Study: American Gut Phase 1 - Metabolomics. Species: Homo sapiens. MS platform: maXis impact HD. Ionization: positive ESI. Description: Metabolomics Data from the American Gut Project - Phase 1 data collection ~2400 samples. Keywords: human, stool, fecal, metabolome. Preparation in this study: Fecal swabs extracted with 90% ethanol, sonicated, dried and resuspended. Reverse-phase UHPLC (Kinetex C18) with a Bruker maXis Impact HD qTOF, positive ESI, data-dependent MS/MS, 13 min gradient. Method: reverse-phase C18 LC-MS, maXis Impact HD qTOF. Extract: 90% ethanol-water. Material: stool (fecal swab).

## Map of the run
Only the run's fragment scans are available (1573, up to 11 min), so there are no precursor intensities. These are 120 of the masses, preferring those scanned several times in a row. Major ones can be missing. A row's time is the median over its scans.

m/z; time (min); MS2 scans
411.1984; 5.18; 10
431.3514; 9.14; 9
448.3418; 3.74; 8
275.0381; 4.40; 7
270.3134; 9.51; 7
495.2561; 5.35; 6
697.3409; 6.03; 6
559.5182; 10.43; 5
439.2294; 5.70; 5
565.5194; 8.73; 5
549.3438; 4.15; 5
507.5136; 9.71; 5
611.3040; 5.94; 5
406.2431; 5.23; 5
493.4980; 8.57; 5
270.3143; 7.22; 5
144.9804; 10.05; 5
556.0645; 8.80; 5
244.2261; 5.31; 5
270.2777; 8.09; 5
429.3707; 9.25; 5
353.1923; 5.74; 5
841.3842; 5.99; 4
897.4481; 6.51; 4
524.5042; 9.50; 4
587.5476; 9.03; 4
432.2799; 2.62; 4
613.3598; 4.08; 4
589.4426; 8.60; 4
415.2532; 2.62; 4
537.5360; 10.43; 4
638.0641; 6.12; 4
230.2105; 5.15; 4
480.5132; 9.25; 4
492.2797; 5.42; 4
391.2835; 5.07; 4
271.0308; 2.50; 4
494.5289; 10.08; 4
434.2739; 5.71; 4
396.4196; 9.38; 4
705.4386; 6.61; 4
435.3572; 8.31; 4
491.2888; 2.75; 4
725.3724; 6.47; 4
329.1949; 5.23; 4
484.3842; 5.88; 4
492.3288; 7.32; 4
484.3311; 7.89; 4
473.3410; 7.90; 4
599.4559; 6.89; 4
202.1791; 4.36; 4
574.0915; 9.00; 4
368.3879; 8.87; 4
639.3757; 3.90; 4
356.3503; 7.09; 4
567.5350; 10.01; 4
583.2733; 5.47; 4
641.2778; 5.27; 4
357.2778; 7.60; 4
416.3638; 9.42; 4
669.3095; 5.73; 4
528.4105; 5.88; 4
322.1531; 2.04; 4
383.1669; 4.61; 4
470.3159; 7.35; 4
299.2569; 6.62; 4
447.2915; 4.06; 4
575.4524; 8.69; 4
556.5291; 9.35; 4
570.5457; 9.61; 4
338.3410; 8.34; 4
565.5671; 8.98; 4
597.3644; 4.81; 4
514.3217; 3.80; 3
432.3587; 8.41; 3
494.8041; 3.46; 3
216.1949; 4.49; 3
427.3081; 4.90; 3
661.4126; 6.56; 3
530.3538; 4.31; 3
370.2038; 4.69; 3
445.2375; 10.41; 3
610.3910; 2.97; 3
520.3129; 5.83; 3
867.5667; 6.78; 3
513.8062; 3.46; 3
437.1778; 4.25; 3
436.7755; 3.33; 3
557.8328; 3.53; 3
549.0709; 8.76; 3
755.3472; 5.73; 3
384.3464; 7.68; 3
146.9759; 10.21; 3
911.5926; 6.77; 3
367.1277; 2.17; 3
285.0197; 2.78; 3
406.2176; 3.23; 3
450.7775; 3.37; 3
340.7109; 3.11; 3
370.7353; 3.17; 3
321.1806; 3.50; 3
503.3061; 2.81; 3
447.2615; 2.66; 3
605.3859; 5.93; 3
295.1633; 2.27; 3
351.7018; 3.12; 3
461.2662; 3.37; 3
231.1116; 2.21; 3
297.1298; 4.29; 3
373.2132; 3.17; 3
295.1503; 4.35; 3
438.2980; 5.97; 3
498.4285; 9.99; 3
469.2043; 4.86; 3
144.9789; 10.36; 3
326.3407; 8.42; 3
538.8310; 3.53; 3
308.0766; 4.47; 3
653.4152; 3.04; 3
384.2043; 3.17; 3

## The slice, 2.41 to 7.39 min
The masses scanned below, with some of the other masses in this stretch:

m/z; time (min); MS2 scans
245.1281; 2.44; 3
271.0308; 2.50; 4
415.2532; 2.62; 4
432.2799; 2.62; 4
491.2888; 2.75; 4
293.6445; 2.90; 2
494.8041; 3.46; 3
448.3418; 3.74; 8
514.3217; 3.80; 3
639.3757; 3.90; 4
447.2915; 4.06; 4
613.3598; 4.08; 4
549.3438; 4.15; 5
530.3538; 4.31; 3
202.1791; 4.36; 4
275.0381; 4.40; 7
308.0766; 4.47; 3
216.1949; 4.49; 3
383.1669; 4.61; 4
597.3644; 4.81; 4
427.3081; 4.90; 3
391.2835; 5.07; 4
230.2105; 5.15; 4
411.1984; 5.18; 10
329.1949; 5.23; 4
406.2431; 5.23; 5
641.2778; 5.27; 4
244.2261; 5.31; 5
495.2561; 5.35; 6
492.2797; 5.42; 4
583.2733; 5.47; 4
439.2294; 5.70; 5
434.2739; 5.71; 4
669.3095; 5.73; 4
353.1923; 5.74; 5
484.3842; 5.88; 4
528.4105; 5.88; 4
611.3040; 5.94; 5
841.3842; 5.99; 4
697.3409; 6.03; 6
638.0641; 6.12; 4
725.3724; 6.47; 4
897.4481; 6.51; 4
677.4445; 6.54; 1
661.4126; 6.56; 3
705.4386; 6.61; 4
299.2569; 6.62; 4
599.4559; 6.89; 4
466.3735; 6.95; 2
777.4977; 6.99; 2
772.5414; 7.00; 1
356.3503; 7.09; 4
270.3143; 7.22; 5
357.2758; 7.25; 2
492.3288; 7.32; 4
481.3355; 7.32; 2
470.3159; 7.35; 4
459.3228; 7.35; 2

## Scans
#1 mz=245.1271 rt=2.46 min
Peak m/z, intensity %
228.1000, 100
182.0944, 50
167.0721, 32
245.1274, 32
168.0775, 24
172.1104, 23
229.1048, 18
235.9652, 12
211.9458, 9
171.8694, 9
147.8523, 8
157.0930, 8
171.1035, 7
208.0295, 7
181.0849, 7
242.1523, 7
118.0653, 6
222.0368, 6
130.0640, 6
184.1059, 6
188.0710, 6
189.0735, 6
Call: Mass differences fit NH3 to 228.1000. Best ion formula, uncertain: C14H17N2O2+. A better scan would help confirm this.

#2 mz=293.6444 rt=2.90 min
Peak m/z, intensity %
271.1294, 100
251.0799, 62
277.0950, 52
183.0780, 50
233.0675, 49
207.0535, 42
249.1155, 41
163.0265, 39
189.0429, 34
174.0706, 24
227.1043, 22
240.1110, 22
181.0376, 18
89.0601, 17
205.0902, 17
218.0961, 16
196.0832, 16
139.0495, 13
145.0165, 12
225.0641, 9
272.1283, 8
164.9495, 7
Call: Low-mass fragments fit 89.0601 C4H9O2+. No formula scored well. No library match.

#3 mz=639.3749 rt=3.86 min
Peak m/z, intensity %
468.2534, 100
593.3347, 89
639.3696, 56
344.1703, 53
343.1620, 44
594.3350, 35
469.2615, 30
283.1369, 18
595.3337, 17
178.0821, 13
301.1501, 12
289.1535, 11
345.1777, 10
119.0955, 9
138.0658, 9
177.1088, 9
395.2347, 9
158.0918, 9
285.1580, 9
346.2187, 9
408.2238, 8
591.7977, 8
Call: Mass differences fit C2H6O to 593.3347. C35H51N4O7+; most likely C35H50N4O7 as [M+H]+. No structure assigned. A better scan would help confirm this.

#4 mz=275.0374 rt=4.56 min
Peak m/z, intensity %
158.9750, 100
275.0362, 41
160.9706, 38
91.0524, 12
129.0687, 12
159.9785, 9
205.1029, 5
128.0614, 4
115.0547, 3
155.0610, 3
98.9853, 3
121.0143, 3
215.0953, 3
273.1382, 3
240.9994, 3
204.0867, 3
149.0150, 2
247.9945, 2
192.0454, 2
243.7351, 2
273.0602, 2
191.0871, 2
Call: Likely inorganic or metal-containing ion. A better scan would help confirm this.

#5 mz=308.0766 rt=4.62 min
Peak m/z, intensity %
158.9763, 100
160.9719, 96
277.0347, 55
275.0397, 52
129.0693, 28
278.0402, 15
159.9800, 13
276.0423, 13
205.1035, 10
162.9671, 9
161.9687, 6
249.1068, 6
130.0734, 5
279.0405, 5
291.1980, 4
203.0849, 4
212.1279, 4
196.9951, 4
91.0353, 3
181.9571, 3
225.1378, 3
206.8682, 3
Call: Mass differences fit CH5N to 277.0347. No formula scored well. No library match.

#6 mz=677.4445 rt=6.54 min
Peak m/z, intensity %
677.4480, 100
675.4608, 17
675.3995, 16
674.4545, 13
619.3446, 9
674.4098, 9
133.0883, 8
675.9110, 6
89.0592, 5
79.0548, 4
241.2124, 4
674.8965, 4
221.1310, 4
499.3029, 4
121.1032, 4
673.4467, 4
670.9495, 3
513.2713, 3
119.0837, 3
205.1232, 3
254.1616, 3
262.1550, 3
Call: Low-mass fragments fit 89.0592 C4H9O2+, 79.0548 C6H7+. No formula scored well. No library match.

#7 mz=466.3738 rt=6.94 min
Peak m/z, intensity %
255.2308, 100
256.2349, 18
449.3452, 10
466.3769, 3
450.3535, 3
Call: Mass differences fit NH3 to 449.3452. Tentatively CCCCCCCCCCCCCC(=O)OCCOCCOCCOCCOCCO or a related isomer (C24H48O7, [M+NH4]+). Likely class: Fatty Acyls.

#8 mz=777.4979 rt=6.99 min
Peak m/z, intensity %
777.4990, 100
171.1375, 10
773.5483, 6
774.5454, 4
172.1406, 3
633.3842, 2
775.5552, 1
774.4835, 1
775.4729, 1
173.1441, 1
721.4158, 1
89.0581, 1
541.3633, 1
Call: Best ion formula, uncertain: C38H74NaO14+.

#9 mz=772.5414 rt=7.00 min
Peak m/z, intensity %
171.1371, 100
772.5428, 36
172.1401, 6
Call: [M+NH4]+ of C38H74O14, probably CCCCCCCC(=O)OCCOCCOCCOCCOCCOCCOCCOCCOCCOCCOCCOC(=O)CCCCCCC. Likely class: Glycerolipids.
Chance of each structure for C38H74O14 [M+NH4]+: CCCCCCCC(=O)OCCOCCOCCOCCOCCOCCOCCOCCOCCOCCOCCOC(=O)CCCCCCC: 0.72; CCCCCCCC(=O)OCCOCCOCCOCCOCCOCCOCCOCCOCCOCCOCCOC(=O)C(CC)CCCC: 0.06; CCCCC(CC)C(=O)OCCOCCOCCOCCOCCOCCOCCOCCOCCOCCOCCOC(=O)C(CC)CCCC: 0.04; other: 0.18

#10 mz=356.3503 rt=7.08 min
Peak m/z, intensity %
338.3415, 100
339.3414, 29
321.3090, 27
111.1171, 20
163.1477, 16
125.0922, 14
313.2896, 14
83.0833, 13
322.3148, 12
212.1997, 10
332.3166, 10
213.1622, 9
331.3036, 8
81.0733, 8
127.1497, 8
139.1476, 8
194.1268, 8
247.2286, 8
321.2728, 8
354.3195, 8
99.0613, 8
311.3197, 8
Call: Best ion formula, uncertain: C22H46NO2+.

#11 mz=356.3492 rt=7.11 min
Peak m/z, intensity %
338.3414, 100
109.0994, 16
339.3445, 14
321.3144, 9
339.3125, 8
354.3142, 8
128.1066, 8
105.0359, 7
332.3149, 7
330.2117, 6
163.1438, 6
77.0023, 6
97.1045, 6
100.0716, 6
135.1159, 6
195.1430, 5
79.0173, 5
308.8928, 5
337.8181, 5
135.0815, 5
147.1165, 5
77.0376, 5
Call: Low-mass fragments fit 135.1159 C10H15+. No formula scored well. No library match.

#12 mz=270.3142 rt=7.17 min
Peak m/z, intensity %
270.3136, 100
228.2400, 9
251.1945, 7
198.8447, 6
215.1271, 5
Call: Best ion formula, uncertain: C18H40N+. A better scan would help confirm this.

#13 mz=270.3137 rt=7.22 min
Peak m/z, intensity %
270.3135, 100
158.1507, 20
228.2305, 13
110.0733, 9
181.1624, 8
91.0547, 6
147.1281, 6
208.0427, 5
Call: Ion formula C18H40N+; adduct and structure open. A better scan would help confirm this.

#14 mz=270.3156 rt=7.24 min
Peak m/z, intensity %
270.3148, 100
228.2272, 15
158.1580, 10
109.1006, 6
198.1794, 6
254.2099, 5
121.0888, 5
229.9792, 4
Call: Best ion formula, uncertain: C18H40N+.

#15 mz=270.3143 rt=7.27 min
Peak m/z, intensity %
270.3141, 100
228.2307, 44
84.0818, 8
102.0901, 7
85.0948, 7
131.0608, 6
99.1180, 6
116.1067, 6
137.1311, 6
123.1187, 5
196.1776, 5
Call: Ion formula C18H40N+; adduct and structure open. A better scan would help confirm this.

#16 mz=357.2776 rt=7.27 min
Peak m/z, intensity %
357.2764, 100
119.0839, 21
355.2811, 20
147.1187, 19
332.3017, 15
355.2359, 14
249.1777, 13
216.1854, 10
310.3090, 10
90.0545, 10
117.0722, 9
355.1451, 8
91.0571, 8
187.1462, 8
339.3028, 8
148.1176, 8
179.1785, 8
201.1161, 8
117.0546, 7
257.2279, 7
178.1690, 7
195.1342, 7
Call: Best ion formula, uncertain: C24H37O2+. A better scan would help confirm this. Much of the strong signal is not assigned to this ion.

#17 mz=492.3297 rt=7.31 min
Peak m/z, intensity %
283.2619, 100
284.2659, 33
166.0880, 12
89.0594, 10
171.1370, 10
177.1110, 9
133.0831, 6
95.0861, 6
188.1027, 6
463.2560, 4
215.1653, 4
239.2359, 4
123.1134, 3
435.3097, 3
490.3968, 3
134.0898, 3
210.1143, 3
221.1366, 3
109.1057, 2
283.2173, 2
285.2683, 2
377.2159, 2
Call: Best ion formula, uncertain: C28H46NO6+. A better scan would help confirm this.

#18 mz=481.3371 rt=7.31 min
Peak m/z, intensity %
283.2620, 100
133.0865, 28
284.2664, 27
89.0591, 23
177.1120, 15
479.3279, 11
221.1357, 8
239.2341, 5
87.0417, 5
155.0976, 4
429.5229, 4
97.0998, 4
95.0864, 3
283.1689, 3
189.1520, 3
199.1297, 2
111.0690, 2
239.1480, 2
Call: Low-mass fragments fit 133.0865 C6H13O3+, 89.0591 C4H9O2+. No formula scored well. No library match.

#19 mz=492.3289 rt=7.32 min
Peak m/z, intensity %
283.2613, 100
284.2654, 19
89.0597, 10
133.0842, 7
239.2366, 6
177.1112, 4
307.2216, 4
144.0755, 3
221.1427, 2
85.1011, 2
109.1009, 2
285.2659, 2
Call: Best ion formula, uncertain: C28H46NO6+. A better scan would help confirm this.

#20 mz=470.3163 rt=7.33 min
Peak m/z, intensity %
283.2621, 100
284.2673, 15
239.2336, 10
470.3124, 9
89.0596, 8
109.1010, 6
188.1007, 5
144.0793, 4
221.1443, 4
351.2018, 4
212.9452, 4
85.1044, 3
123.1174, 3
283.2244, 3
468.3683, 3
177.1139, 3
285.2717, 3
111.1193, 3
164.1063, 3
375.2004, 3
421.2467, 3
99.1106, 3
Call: Low-mass fragments fit 109.1010 C8H13+, 89.0596 C4H9O2+. No formula scored well. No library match.

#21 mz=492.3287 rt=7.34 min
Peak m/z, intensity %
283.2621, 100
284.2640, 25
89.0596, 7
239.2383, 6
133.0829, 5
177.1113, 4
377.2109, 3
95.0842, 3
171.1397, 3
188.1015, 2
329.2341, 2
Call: Best ion formula, uncertain: C28H46NO6+. A better scan would help confirm this.

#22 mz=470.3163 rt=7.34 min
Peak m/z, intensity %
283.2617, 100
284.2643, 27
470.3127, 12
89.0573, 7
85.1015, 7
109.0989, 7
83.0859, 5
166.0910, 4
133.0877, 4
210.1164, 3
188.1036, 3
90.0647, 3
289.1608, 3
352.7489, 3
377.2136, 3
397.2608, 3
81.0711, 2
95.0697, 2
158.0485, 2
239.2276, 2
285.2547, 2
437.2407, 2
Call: Low-mass fragments fit 85.1015 C6H13+, 83.0859 C6H11+. No formula scored well. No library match.

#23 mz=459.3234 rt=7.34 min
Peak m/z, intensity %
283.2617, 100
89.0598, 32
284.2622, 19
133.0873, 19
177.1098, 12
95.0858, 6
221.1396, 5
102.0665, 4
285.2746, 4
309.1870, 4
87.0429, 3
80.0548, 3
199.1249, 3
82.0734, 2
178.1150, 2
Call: Low-mass fragments fit 95.0858 C7H11+, 89.0598 C4H9O2+. No formula scored well. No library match.

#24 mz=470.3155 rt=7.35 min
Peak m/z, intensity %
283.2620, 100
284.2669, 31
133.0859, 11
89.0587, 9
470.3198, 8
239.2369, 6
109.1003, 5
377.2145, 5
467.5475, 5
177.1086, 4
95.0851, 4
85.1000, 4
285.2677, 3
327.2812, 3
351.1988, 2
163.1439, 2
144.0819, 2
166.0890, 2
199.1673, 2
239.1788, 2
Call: Low-mass fragments fit 133.0859 C6H13O3+, 89.0587 C4H9O2+. No formula scored well. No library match.

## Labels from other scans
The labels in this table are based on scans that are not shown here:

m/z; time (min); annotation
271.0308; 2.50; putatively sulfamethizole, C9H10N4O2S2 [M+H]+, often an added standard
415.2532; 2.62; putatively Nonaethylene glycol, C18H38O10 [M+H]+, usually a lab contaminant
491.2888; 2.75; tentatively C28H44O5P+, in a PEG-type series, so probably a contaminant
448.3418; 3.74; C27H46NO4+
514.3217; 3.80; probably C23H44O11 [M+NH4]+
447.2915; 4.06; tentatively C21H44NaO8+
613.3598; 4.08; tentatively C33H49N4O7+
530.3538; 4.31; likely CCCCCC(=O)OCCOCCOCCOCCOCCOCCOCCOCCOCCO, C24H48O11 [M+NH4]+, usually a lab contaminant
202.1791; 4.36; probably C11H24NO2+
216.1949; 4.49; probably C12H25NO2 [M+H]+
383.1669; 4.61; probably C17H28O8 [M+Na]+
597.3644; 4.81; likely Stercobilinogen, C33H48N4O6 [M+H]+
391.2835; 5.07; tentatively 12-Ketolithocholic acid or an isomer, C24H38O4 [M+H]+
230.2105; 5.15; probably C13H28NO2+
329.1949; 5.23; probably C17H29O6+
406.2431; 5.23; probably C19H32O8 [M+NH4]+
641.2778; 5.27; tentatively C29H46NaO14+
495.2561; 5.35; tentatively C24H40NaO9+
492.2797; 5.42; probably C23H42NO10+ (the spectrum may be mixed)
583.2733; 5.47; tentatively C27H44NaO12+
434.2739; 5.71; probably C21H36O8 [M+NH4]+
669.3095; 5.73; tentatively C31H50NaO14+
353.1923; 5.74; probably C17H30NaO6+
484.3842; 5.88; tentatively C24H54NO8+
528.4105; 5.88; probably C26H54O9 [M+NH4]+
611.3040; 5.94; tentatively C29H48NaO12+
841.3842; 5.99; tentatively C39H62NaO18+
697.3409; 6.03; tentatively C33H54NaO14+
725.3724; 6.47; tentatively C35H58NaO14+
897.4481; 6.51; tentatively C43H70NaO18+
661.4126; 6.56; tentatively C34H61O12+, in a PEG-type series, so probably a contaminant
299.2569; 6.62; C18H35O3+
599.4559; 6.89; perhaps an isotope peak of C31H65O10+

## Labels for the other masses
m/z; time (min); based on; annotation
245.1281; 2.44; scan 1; tentatively C14H17N2O2+
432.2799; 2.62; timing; probably [M+NH4]+ of the molecule that gives 415.2532 (putatively Nonaethylene glycol), usually a lab contaminant
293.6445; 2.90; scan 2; no label
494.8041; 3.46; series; probably a PEG-type polymer or detergent, one of a series 44.026 Da apart in neutral mass
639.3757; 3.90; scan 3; probably C35H50N4O7 [M+H]+
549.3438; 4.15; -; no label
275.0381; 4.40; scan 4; probably an inorganic or metal-containing ion
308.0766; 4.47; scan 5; no label
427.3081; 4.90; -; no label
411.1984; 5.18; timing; probably [M+Na]+ of the molecule that gives 406.2431 (C19H32O8)
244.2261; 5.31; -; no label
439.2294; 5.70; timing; probably [M+Na]+ of the molecule that gives 434.2739 (C21H36O8)
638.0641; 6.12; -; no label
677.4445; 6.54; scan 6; no label
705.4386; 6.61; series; probably a PEG-type polymer or detergent, one of a series 44.026 Da apart in neutral mass
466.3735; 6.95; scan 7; tentatively CCCCCCCCCCCCCC(=O)OCCOCCOCCOCCOCCO or an isomer, C24H48O7 [M+NH4]+, usually a lab contaminant
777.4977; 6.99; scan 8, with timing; probably [M+Na]+ of the molecule that gives 772.5414 (C38H74O14), usually a lab contaminant
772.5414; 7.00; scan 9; likely CCCCCCCC(=O)OCCOCCOCCOCCOCCOCCOCCOCCOCCOCCOCCOC(=O)CCCCCCC, C38H74O14 [M+NH4]+, usually a lab contaminant
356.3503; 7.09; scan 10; tentatively C22H46NO2+
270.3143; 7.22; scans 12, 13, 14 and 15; tentatively C18H40N+
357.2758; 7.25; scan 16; tentatively C24H37O2+ (the spectrum may be mixed)
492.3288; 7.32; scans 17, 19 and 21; tentatively C28H46NO6+
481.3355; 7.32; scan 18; no label
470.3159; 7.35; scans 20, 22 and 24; no label
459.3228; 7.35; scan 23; no label

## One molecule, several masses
- At 2.62 min, 2 masses probably come from one molecule, putatively Nonaethylene glycol (C18H38O10), usually a lab contaminant: 415.2532 [M+H]+ and 432.2799 [M+NH4]+.
- At 5.23 min, 2 masses probably come from one molecule, C19H32O8: 406.2431 [M+NH4]+ and 411.1984 [M+Na]+.
- At 5.71 min, 2 masses probably come from one molecule, C21H36O8: 434.2739 [M+NH4]+ and 439.2294 [M+Na]+.
- At 7.00 min, 2 masses probably come from one molecule, likely CCCCCCCC(=O)OCCOCCOCCOCCOCCOCCOCCOCCOCCOCCOCCOC(=O)CCCCCCC (C38H74O14), usually a lab contaminant: 772.5414 [M+NH4]+ and 777.4977 [M+Na]+.